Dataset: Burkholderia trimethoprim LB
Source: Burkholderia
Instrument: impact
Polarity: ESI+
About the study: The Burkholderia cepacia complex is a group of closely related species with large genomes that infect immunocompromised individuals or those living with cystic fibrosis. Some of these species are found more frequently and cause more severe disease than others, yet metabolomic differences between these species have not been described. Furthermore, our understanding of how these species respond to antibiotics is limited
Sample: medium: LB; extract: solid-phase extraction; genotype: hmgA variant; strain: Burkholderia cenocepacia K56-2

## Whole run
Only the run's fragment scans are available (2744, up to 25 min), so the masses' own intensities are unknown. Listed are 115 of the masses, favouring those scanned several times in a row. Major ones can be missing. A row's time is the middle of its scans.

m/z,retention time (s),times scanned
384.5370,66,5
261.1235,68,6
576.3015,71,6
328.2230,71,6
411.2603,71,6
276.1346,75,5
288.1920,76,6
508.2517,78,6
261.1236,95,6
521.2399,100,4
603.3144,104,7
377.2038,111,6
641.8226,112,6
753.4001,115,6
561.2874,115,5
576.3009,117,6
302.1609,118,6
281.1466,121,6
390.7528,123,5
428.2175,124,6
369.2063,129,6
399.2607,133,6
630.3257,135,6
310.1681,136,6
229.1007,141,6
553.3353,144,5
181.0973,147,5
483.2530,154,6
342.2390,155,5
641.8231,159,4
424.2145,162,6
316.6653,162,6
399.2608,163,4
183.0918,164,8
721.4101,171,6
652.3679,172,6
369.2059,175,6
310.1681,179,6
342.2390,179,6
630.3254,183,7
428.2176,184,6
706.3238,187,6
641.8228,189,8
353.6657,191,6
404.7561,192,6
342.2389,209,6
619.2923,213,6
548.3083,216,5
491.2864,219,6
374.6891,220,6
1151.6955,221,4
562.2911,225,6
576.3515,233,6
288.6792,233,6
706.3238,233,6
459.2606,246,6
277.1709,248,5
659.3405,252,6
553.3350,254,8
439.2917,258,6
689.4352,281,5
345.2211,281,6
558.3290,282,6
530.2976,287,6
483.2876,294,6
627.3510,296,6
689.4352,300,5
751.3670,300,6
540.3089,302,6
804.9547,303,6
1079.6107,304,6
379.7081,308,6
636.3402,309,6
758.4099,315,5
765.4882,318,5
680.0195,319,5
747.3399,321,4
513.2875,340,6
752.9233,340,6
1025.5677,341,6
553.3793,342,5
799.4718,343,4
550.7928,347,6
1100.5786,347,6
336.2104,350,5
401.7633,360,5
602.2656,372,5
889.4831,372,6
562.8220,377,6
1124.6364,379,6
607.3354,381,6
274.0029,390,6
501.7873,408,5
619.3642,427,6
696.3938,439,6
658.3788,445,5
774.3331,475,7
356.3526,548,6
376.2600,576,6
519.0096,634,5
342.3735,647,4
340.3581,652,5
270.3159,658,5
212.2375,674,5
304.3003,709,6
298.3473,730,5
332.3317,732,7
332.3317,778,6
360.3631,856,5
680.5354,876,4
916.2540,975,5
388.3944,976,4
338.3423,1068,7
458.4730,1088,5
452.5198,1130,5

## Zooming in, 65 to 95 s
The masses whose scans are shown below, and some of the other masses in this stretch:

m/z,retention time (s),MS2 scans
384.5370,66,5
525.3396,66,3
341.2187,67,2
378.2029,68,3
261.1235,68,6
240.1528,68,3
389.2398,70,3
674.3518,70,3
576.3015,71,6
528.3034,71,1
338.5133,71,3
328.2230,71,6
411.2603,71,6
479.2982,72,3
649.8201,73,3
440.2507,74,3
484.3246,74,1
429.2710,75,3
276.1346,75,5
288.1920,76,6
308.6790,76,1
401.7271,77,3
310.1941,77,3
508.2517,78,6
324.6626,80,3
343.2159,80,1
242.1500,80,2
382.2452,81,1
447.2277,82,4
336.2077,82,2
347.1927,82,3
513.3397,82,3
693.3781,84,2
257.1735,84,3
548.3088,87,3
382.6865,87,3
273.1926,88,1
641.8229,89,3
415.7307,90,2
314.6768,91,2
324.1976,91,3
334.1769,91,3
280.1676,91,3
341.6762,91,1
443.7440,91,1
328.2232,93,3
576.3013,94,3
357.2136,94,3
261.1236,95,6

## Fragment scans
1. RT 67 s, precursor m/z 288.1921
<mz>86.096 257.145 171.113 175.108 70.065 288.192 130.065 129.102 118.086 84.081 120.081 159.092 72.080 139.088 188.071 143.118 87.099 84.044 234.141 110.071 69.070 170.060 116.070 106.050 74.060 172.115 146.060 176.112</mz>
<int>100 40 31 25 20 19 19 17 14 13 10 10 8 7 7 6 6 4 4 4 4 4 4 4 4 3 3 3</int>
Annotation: Likely formula C13H25N3O4 ([M+H]+, ion C13H26N3O4+). Estimated probability 0.94.
Fragment ions: 288.192 C13H26N3O4+ (precursor); 175.108 C7H15N2O3+; 171.113 C8H15N2O2+; 159.092 C10H11N2+; 143.118 C7H15N2O+; 130.065 C9H8N+; 129.102 C6H13N2O+; 118.086 C5H12NO2+; 110.071 C5H8N3+; 86.096 C5H12N+; 84.081 C5H10N+; 84.044 C4H6NO+; 72.080 C4H10N+; 70.065 C4H8N+; 69.070 C5H9+
Ranked candidates for C13H25N3O4 [M+H]+: 0.14 Ile-Gly-Val, CCC(C)C(N)C(=O)NCC(=O)NC(C(=O)O)C(C)C; 0.13 Leu-Gly-Val, CC(C)CC(N)C(=O)NCC(=O)NC(C(=O)O)C(C)C; 0.73 other

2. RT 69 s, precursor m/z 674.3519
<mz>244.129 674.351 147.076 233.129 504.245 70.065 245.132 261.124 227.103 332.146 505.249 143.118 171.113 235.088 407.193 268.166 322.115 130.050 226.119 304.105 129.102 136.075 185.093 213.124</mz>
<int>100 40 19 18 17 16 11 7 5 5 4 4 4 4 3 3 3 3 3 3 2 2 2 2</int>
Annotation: Likely formula C32H47N7O9 ([M+H]+, ion C32H48N7O9+). Estimated probability 0.96.
Fragment ions: 674.351 C32H48N7O9+ (precursor); 504.245 C24H34N5O7+; 261.124 C14H17N2O3+; 244.129 C10H18N3O4+; 233.129 C13H17N2O2+; 147.076 C5H11N2O3+; 143.118 C7H15N2O+; 70.065 C4H8N+
Ranked candidates for C32H47N7O9 [M+H]+: 0.51 CC(N)C(=O)NC(C(=O)N1CCCC1C(=O)NC(Cc1ccc(O)cc1)C(=O)N1CCCC1C(=O)NC(CCC(N)=O)C(=O)O)C(C)C; 0.49 other

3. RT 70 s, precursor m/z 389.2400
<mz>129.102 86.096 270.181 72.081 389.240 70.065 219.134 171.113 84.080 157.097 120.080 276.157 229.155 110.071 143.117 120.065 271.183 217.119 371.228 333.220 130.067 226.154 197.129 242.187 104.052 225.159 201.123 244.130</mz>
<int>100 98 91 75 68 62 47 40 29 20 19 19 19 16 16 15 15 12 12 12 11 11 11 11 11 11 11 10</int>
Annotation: Likely formula C17H32N4O6 ([M+H]+, ion C17H33N4O6+). Estimated probability 0.94. Class: Polypeptides.
Fragment ions: 389.240 C17H33N4O6+ (precursor); 371.228 C17H31N4O5+ (loss of H2O); 270.181 C13H24N3O3+; 229.155 C11H21N2O3+; 226.154 C11H20N3O2+; 225.159 C12H21N2O2+; 219.134 C9H19N2O4+; 217.119 C9H17N2O4+; 201.123 C9H17N2O3+; 197.129 C10H17N2O2+; 171.113 C8H15N2O2+; 157.097 C7H13N2O2+; 143.117 C7H15N2O+; 129.102 C6H13N2O+; 110.071 C5H8N3+; 86.096 C5H12N+; 84.080 C5H10N+; 72.081 C4H10N+; 70.065 C4H8N+
Ranked candidates for C17H32N4O6 [M+H]+: 0.12 CCC(C)C(N)C(=O)NCC(=O)NC(C(=O)NC(C(=O)O)C(C)O)C(C)C (in silico); 0.88 other

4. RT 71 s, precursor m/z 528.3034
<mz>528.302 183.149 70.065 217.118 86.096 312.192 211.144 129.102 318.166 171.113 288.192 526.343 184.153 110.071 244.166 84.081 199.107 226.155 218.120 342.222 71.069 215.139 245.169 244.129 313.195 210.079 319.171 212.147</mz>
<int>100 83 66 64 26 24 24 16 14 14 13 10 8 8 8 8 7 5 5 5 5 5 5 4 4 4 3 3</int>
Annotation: Likely formula C24H41N5O8 ([M+H]+, ion C24H42N5O8+). Estimated probability 0.94. Class: Polypeptides.
Fragment ions: 528.302 C24H42N5O8+ (precursor); 318.166 C13H24N3O6+; 312.192 C15H26N3O4+; 288.192 C13H26N3O4+; 244.166 C11H22N3O3+; 244.129 C10H18N3O4+; 226.155 C11H20N3O2+; 217.118 C9H17N2O4+; 215.139 C10H19N2O3+; 211.144 C11H19N2O2+; 199.107 C9H15N2O3+; 171.113 C8H15N2O2+; 129.102 C6H13N2O+; 110.071 C5H8N3+; 86.096 C5H12N+; 84.081 C5H10N+; 70.065 C4H8N+
Ranked candidates for C24H41N5O8 [M+H]+: 0.07 CCC(C)C(NC(=O)C1CCCN1)C(=O)NC(C(=O)N1CCCC1C(=O)NC(C(=O)O)C(C)O)C(C)O (in silico); 0.03 CC(C)CC(NC(=O)C1CCCN1)C(=O)NC(C(=O)N1CCCC1C(=O)NC(C(=O)O)C(C)O)C(C)O (in silico); 0.90 other

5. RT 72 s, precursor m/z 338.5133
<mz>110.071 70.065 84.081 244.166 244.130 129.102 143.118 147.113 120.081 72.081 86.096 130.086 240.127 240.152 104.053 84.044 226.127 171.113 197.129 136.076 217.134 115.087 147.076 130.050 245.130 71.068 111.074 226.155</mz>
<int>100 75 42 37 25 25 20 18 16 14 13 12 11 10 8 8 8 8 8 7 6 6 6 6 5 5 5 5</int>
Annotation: Small ions: 136.076 C8H10NO+, 130.086 C6H12NO2+, 130.050 C5H8NO3+, 129.102 C6H13N2O+, 115.087 C5H11N2O+, 110.071 C5H8N3+, 86.096 C5H12N+, 84.081 C5H10N+, 84.044 C4H6NO+, 72.081 C4H10N+, 70.065 C4H8N+.

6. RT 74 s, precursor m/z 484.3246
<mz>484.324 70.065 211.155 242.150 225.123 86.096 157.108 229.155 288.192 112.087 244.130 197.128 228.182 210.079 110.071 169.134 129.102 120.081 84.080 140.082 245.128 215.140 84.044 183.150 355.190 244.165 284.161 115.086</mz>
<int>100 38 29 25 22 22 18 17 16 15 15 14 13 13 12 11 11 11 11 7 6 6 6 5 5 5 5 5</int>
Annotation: Small ions: 157.108 C6H13N4O+, 140.082 C6H10N3O+, 129.102 C6H13N2O+, 115.086 C5H11N2O+, 112.087 C5H10N3+, 110.071 C5H8N3+, 86.096 C5H12N+, 84.080 C5H10N+, 84.044 C4H6NO+, 70.065 C4H8N+.

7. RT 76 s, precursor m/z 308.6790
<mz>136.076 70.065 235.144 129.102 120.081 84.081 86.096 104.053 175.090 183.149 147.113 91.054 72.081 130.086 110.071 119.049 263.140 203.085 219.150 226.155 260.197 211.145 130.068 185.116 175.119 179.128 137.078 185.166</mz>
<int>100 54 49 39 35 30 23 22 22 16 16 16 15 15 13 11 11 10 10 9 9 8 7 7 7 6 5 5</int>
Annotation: Small ions: 91.054 C7H7+, 86.096 C5H12N+, 84.081 C5H10N+, 72.081 C4H10N+, 70.065 C4H8N+.

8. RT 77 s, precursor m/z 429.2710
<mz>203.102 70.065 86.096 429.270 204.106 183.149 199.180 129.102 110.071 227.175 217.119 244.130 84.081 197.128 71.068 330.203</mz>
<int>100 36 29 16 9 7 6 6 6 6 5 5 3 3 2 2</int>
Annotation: Likely formula C20H36N4O6 ([M+H]+, ion C20H37N4O6+). Estimated probability 0.98.
Fragment ions: 429.270 C20H37N4O6+ (precursor); 244.130 C10H18N3O4+; 227.175 C12H23N2O2+; 203.102 C8H15N2O4+; 199.180 C11H23N2O+; 129.102 C6H13N2O+; 110.071 C5H8N3+; 86.096 C5H12N+; 70.065 C4H8N+
Ranked candidates for C20H36N4O6 [M+H]+: 0.05 CC(C)CC(N)C(=O)NC(CC(C)C)C(=O)N1CCCC1C(=O)NC(CO)C(=O)O (in silico); 0.05 CCC(C)C(NC(=O)C(N)CC(C)C)C(=O)N1CCCC1C(=O)NC(CO)C(=O)O (in silico); 0.03 CCC(C)C(N)C(=O)NC(C(=O)N1CCCC1C(=O)NC(CO)C(=O)O)C(C)CC (in silico); 0.87 other

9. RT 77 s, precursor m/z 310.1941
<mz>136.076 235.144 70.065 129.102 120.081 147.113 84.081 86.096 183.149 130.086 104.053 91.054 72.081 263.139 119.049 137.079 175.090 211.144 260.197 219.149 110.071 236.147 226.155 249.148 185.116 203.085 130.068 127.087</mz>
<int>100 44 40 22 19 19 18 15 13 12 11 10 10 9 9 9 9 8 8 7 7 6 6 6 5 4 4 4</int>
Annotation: Small ions: 136.076 C8H10NO+, 129.102 C6H13N2O+, 110.071 C5H8N3+, 91.054 C7H7+, 86.096 C5H12N+, 84.081 C5H10N+, 72.081 C4H10N+, 70.065 C4H8N+.

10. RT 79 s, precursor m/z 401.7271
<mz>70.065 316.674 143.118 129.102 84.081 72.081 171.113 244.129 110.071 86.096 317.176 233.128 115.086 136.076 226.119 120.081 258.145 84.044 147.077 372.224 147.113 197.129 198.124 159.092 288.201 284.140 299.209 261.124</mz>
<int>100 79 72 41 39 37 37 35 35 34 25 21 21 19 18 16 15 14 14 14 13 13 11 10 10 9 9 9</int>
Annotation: Small ions: 171.113 C8H15N2O2+, 159.092 C10H11N2+, 147.113 C6H15N2O2+, 147.077 C5H11N2O3+, 143.118 C7H15N2O+, 136.076 C8H10NO+, 129.102 C6H13N2O+, 110.071 C5H8N3+, 86.096 C5H12N+, 84.081 C5H10N+, 84.044 C4H6NO+, 72.081 C4H10N+, 70.065 C4H8N+.

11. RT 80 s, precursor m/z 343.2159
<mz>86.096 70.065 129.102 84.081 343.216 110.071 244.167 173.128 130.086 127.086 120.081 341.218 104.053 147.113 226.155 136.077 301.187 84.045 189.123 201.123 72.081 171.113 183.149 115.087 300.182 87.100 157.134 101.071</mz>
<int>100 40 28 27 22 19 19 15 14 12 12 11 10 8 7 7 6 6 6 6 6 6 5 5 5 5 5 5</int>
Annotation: Small ions: 173.128 C8H17N2O2+, 171.113 C8H15N2O2+, 147.113 C6H15N2O2+, 130.086 C6H12NO2+, 129.102 C6H13N2O+, 127.086 C6H11N2O+, 115.087 C5H11N2O+, 110.071 C5H8N3+, 86.096 C5H12N+, 84.081 C5H10N+, 84.045 C4H6NO+, 72.081 C4H10N+, 70.065 C4H8N+.

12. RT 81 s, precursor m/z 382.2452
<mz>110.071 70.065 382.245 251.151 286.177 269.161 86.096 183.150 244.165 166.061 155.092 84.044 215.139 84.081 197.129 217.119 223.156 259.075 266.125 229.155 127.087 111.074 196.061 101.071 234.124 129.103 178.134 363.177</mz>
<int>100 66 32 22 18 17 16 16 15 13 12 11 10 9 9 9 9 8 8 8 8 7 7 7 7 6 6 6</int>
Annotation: [M+H]+ of C18H31N5O4; a weak lead is CCC(C)C(NC(=O)C(Cc1cnc[nH]1)NC(=O)C(N)CC(C)C)C(=O)O or something close to it. Estimated probability 0.50. Class: Polypeptides.
Fragment ions: 382.245 C18H32N5O4+ (precursor); 286.177 C13H24N3O4+ (loss of C5H8N2); 269.161 C12H21N4O3+; 266.125 C11H16N5O3+; 251.151 C12H19N4O2+; 244.165 C11H22N3O3+; 234.124 C12H16N3O2+; 229.155 C11H21N2O3+; 223.156 C11H19N4O+; 215.139 C10H19N2O3+; 197.129 C10H17N2O2+; 196.061 C9H10NO4+; 178.134 C10H16N3+; 166.061 C7H8N3O2+; 129.103 C6H13N2O+; 127.087 C6H11N2O+; 110.071 C5H8N3+; 101.071 C4H9N2O+; 86.096 C5H12N+; 84.081 C5H10N+; 84.044 C4H6NO+; 70.065 C4H8N+

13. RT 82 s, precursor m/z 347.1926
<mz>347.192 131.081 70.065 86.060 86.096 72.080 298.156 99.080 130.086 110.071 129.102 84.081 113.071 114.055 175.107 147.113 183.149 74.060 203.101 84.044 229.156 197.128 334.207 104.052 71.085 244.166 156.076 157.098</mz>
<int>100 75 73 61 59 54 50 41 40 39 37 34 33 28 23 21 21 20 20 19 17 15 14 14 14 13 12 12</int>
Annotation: Tentative composition C14H27N4O6+. This spectrum alone may not be enough to confirm it. Estimated probability 0.72.
Fragment ions: 347.192 C14H27N4O6+ (precursor); 197.128 C10H17N2O2+; 175.107 C7H15N2O3+; 157.098 C7H13N2O2+; 156.076 C6H10N3O2+; 147.113 C6H15N2O2+; 131.081 C5H11N2O2+; 130.086 C6H12NO2+; 129.102 C6H13N2O+; 114.055 C5H8NO2+; 113.071 C5H9N2O+; 110.071 C5H8N3+; 99.080 C6H11O+; 86.096 C5H12N+; 86.060 C4H8NO+; 84.081 C5H10N+; 84.044 C4H6NO+; 74.060 C3H8NO+; 72.080 C4H10N+; 71.085 C5H11+; 70.065 C4H8N+

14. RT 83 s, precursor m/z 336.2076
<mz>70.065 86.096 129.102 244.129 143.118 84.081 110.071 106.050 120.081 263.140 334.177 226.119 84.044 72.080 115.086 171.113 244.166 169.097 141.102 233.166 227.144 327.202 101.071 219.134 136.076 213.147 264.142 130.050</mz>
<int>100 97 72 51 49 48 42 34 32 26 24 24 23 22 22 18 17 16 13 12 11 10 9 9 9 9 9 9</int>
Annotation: Formula candidates: C21H26N3O+ 0.38. Small ions: 171.113 C8H15N2O2+, 143.118 C7H15N2O+, 141.102 C7H13N2O+, 136.076 C8H10NO+, 130.050 C5H8NO3+, 129.102 C6H13N2O+, 115.086 C5H11N2O+, 110.071 C5H8N3+, 106.050 C3H8NO3+, 101.071 C4H9N2O+, 86.096 C5H12N+, 84.081 C5H10N+, 84.044 C4H6NO+, 72.080 C4H10N+, 70.065 C4H8N+.

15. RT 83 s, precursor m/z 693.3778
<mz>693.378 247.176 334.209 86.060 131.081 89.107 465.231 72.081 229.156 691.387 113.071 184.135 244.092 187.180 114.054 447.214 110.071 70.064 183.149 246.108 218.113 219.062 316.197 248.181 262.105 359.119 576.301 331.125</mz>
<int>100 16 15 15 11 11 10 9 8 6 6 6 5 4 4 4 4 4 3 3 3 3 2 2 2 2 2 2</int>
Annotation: Tentative composition C28H53N8O12+. Estimated probability 0.74.
Fragment ions: 693.378 C28H53N8O12+ (precursor); 465.231 C17H33N6O9+; 334.209 C13H28N5O5+; 316.197 C11H24N8O3+•; 262.105 C10H12N7O2+; 247.176 C10H23N4O3+; 246.108 C9H16N3O5+; 244.092 C9H14N3O5+; 229.156 C14H19N3+•; 218.113 C8H16N3O4+; 187.180 C10H23N2O+; 131.081 C5H11N2O2+; 114.054 C5H8NO2+; 113.071 C5H9N2O+; 110.071 C5H8N3+; 89.107 C4H13N2+; 86.060 C4H8NO+; 72.081 C4H10N+; 70.064 C4H8N+

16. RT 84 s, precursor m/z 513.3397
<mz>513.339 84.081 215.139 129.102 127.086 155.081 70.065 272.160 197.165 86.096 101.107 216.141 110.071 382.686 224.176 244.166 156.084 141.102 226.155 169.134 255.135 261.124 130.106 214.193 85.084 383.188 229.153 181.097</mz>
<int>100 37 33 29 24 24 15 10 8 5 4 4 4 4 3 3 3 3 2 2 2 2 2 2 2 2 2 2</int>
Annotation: Likely formula C24H44N6O6 ([M+H]+, ion C24H45N6O6+). Estimated probability 1.00.
Fragment ions: 513.339 C24H45N6O6+ (precursor); 272.160 C12H22N3O4+; 261.124 C14H17N2O3+; 244.166 C11H22N3O3+; 226.155 C11H20N3O2+; 224.176 C12H22N3O+; 215.139 C10H19N2O3+; 197.165 C11H21N2O+; 181.097 C9H13N2O2+; 169.134 C9H17N2O+; 155.081 C7H11N2O2+; 141.102 C7H13N2O+; 129.102 C6H13N2O+; 127.086 C6H11N2O+; 110.071 C5H8N3+; 101.107 C5H13N2+; 86.096 C5H12N+; 84.081 C5H10N+; 70.065 C4H8N+

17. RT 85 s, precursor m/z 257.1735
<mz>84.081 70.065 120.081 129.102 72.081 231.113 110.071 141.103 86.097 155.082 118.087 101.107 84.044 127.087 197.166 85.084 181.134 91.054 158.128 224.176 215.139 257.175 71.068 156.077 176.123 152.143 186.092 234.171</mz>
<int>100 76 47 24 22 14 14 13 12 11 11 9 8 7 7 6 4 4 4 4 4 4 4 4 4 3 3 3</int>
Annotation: Small ions: 110.071 C5H8N3+, 101.107 C5H13N2+, 86.097 C5H12N+, 84.081 C5H10N+, 72.081 C4H10N+, 70.065 C4H8N+.

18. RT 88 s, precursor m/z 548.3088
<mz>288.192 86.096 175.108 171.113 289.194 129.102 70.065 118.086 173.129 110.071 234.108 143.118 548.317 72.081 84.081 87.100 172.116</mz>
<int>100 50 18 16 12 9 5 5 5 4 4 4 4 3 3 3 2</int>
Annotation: Formula candidates: C27H42N5O7+ 0.10. Small ions: 171.113 C8H15N2O2+, 129.102 C6H13N2O+, 86.096 C5H12N+.

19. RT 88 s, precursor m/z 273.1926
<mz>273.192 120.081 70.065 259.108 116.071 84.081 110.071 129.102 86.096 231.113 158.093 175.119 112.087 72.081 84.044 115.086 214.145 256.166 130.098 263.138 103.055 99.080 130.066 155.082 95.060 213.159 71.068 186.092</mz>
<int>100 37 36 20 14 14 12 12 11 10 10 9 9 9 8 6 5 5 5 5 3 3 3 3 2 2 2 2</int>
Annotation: Likely formula C12H24N4O3 ([M+H]+, ion C12H25N4O3+). Estimated probability 0.80. Class: Carboxylic acids and derivatives.
Fragment ions: 273.192 C12H25N4O3+ (precursor); 256.166 C12H22N3O3+ (loss of NH3); 214.145 C11H20NO3+ (loss of CH5N3); 213.159 C11H21N2O2+ (loss of CH4N2O); 175.119 C6H15N4O2+ (loss of C6H10O); 158.093 C6H12N3O2+; 155.082 C7H11N2O2+; 130.098 C5H12N3O+; 130.066 C9H8N+; 129.102 C6H13N2O+; 116.071 C5H10NO2+; 115.086 C5H11N2O+; 112.087 C5H10N3+; 110.071 C5H8N3+; 103.055 C8H7+; 99.080 C6H11O+; 95.060 C5H7N2+; 86.096 C5H12N+; 84.081 C5H10N+; 84.044 C4H6NO+; 72.081 C4H10N+; 70.065 C4H8N+

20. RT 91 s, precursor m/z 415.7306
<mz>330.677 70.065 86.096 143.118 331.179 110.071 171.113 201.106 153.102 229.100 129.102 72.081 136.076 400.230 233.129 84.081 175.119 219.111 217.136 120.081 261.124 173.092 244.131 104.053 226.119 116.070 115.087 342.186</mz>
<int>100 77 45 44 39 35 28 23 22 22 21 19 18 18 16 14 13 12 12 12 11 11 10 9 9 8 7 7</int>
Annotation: Small ions: 173.092 C7H13N2O3+, 171.113 C8H15N2O2+, 153.102 C8H13N2O+, 143.118 C7H15N2O+, 136.076 C8H10NO+, 129.102 C6H13N2O+, 115.087 C5H11N2O+, 110.071 C5H8N3+, 86.096 C5H12N+, 84.081 C5H10N+, 72.081 C4H10N+, 70.065 C4H8N+.

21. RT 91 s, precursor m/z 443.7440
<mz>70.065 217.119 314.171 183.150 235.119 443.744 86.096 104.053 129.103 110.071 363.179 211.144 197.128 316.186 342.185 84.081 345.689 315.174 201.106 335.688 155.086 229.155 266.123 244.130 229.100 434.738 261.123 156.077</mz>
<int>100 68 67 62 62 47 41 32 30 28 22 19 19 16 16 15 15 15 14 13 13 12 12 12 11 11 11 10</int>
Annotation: Small ions: 155.086 C12H11+, 129.103 C6H13N2O+, 110.071 C5H8N3+, 86.096 C5H12N+, 84.081 C5H10N+, 70.065 C4H8N+.

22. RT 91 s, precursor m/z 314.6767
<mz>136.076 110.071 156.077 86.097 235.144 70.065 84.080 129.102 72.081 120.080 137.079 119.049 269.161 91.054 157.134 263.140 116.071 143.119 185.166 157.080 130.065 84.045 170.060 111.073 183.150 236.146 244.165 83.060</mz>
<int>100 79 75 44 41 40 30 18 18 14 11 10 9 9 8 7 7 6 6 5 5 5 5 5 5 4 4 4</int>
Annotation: Small ions: 110.071 C5H8N3+, 91.054 C7H7+, 86.097 C5H12N+, 84.080 C5H10N+, 84.045 C4H6NO+, 72.081 C4H10N+, 70.065 C4H8N+.

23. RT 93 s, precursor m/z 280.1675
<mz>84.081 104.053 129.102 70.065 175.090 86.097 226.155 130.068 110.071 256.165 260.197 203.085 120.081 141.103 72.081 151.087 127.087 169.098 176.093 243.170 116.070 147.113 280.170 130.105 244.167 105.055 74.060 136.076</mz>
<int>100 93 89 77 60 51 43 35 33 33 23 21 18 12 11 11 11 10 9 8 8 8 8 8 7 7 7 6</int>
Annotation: Small ions: 151.087 C8H11N2O+, 141.103 C7H13N2O+, 136.076 C8H10NO+, 129.102 C6H13N2O+, 127.087 C6H11N2O+, 116.070 C5H10NO2+, 86.097 C5H12N+, 84.081 C5H10N+, 74.060 C3H8NO+, 72.081 C4H10N+, 70.065 C4H8N+.

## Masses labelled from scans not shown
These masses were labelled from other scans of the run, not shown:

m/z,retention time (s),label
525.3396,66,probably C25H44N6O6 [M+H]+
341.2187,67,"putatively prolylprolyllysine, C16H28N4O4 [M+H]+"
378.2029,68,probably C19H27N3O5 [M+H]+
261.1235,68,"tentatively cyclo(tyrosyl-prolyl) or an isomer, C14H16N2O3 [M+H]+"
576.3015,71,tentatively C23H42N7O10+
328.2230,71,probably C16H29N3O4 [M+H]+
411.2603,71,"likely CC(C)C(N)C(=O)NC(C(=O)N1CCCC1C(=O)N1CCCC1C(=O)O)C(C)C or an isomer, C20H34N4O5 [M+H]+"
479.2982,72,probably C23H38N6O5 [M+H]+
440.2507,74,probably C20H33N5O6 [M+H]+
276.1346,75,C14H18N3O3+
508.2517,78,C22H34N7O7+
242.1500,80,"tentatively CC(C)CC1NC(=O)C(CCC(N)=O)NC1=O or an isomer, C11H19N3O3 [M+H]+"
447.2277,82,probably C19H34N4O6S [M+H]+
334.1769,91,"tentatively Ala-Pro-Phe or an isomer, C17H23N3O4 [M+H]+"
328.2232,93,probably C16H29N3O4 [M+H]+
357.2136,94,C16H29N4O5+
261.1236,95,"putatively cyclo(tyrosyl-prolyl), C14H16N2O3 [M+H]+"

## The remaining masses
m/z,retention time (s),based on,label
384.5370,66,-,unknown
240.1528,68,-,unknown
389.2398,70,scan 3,probably C17H32N4O6 [M+H]+
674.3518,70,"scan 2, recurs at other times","probably C32H47N7O9 [M+H]+ (perhaps background, or a peak's tail)"
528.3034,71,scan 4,probably C24H41N5O8 [M+H]+
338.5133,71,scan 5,unknown
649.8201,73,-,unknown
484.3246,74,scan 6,unknown
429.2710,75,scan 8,probably C20H36N4O6 [M+H]+
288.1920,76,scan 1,probably C13H25N3O4 [M+H]+
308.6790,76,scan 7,unknown
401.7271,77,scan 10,unknown
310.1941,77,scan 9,unknown
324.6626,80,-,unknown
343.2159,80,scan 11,unknown
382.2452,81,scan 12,"tentatively CCC(C)C(NC(=O)C(Cc1cnc[nH]1)NC(=O)C(N)CC(C)C)C(=O)O or an isomer, C18H31N5O4 [M+H]+"
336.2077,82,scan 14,unknown
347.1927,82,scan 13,tentatively C14H27N4O6+
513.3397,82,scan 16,probably C24H44N6O6 [M+H]+
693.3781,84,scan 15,tentatively C28H53N8O12+
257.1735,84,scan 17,unknown
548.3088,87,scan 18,unknown
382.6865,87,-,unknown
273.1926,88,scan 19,probably C12H24N4O3 [M+H]+
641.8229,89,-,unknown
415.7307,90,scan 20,unknown
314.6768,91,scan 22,unknown
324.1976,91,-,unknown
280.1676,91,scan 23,unknown
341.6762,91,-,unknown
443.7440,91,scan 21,unknown
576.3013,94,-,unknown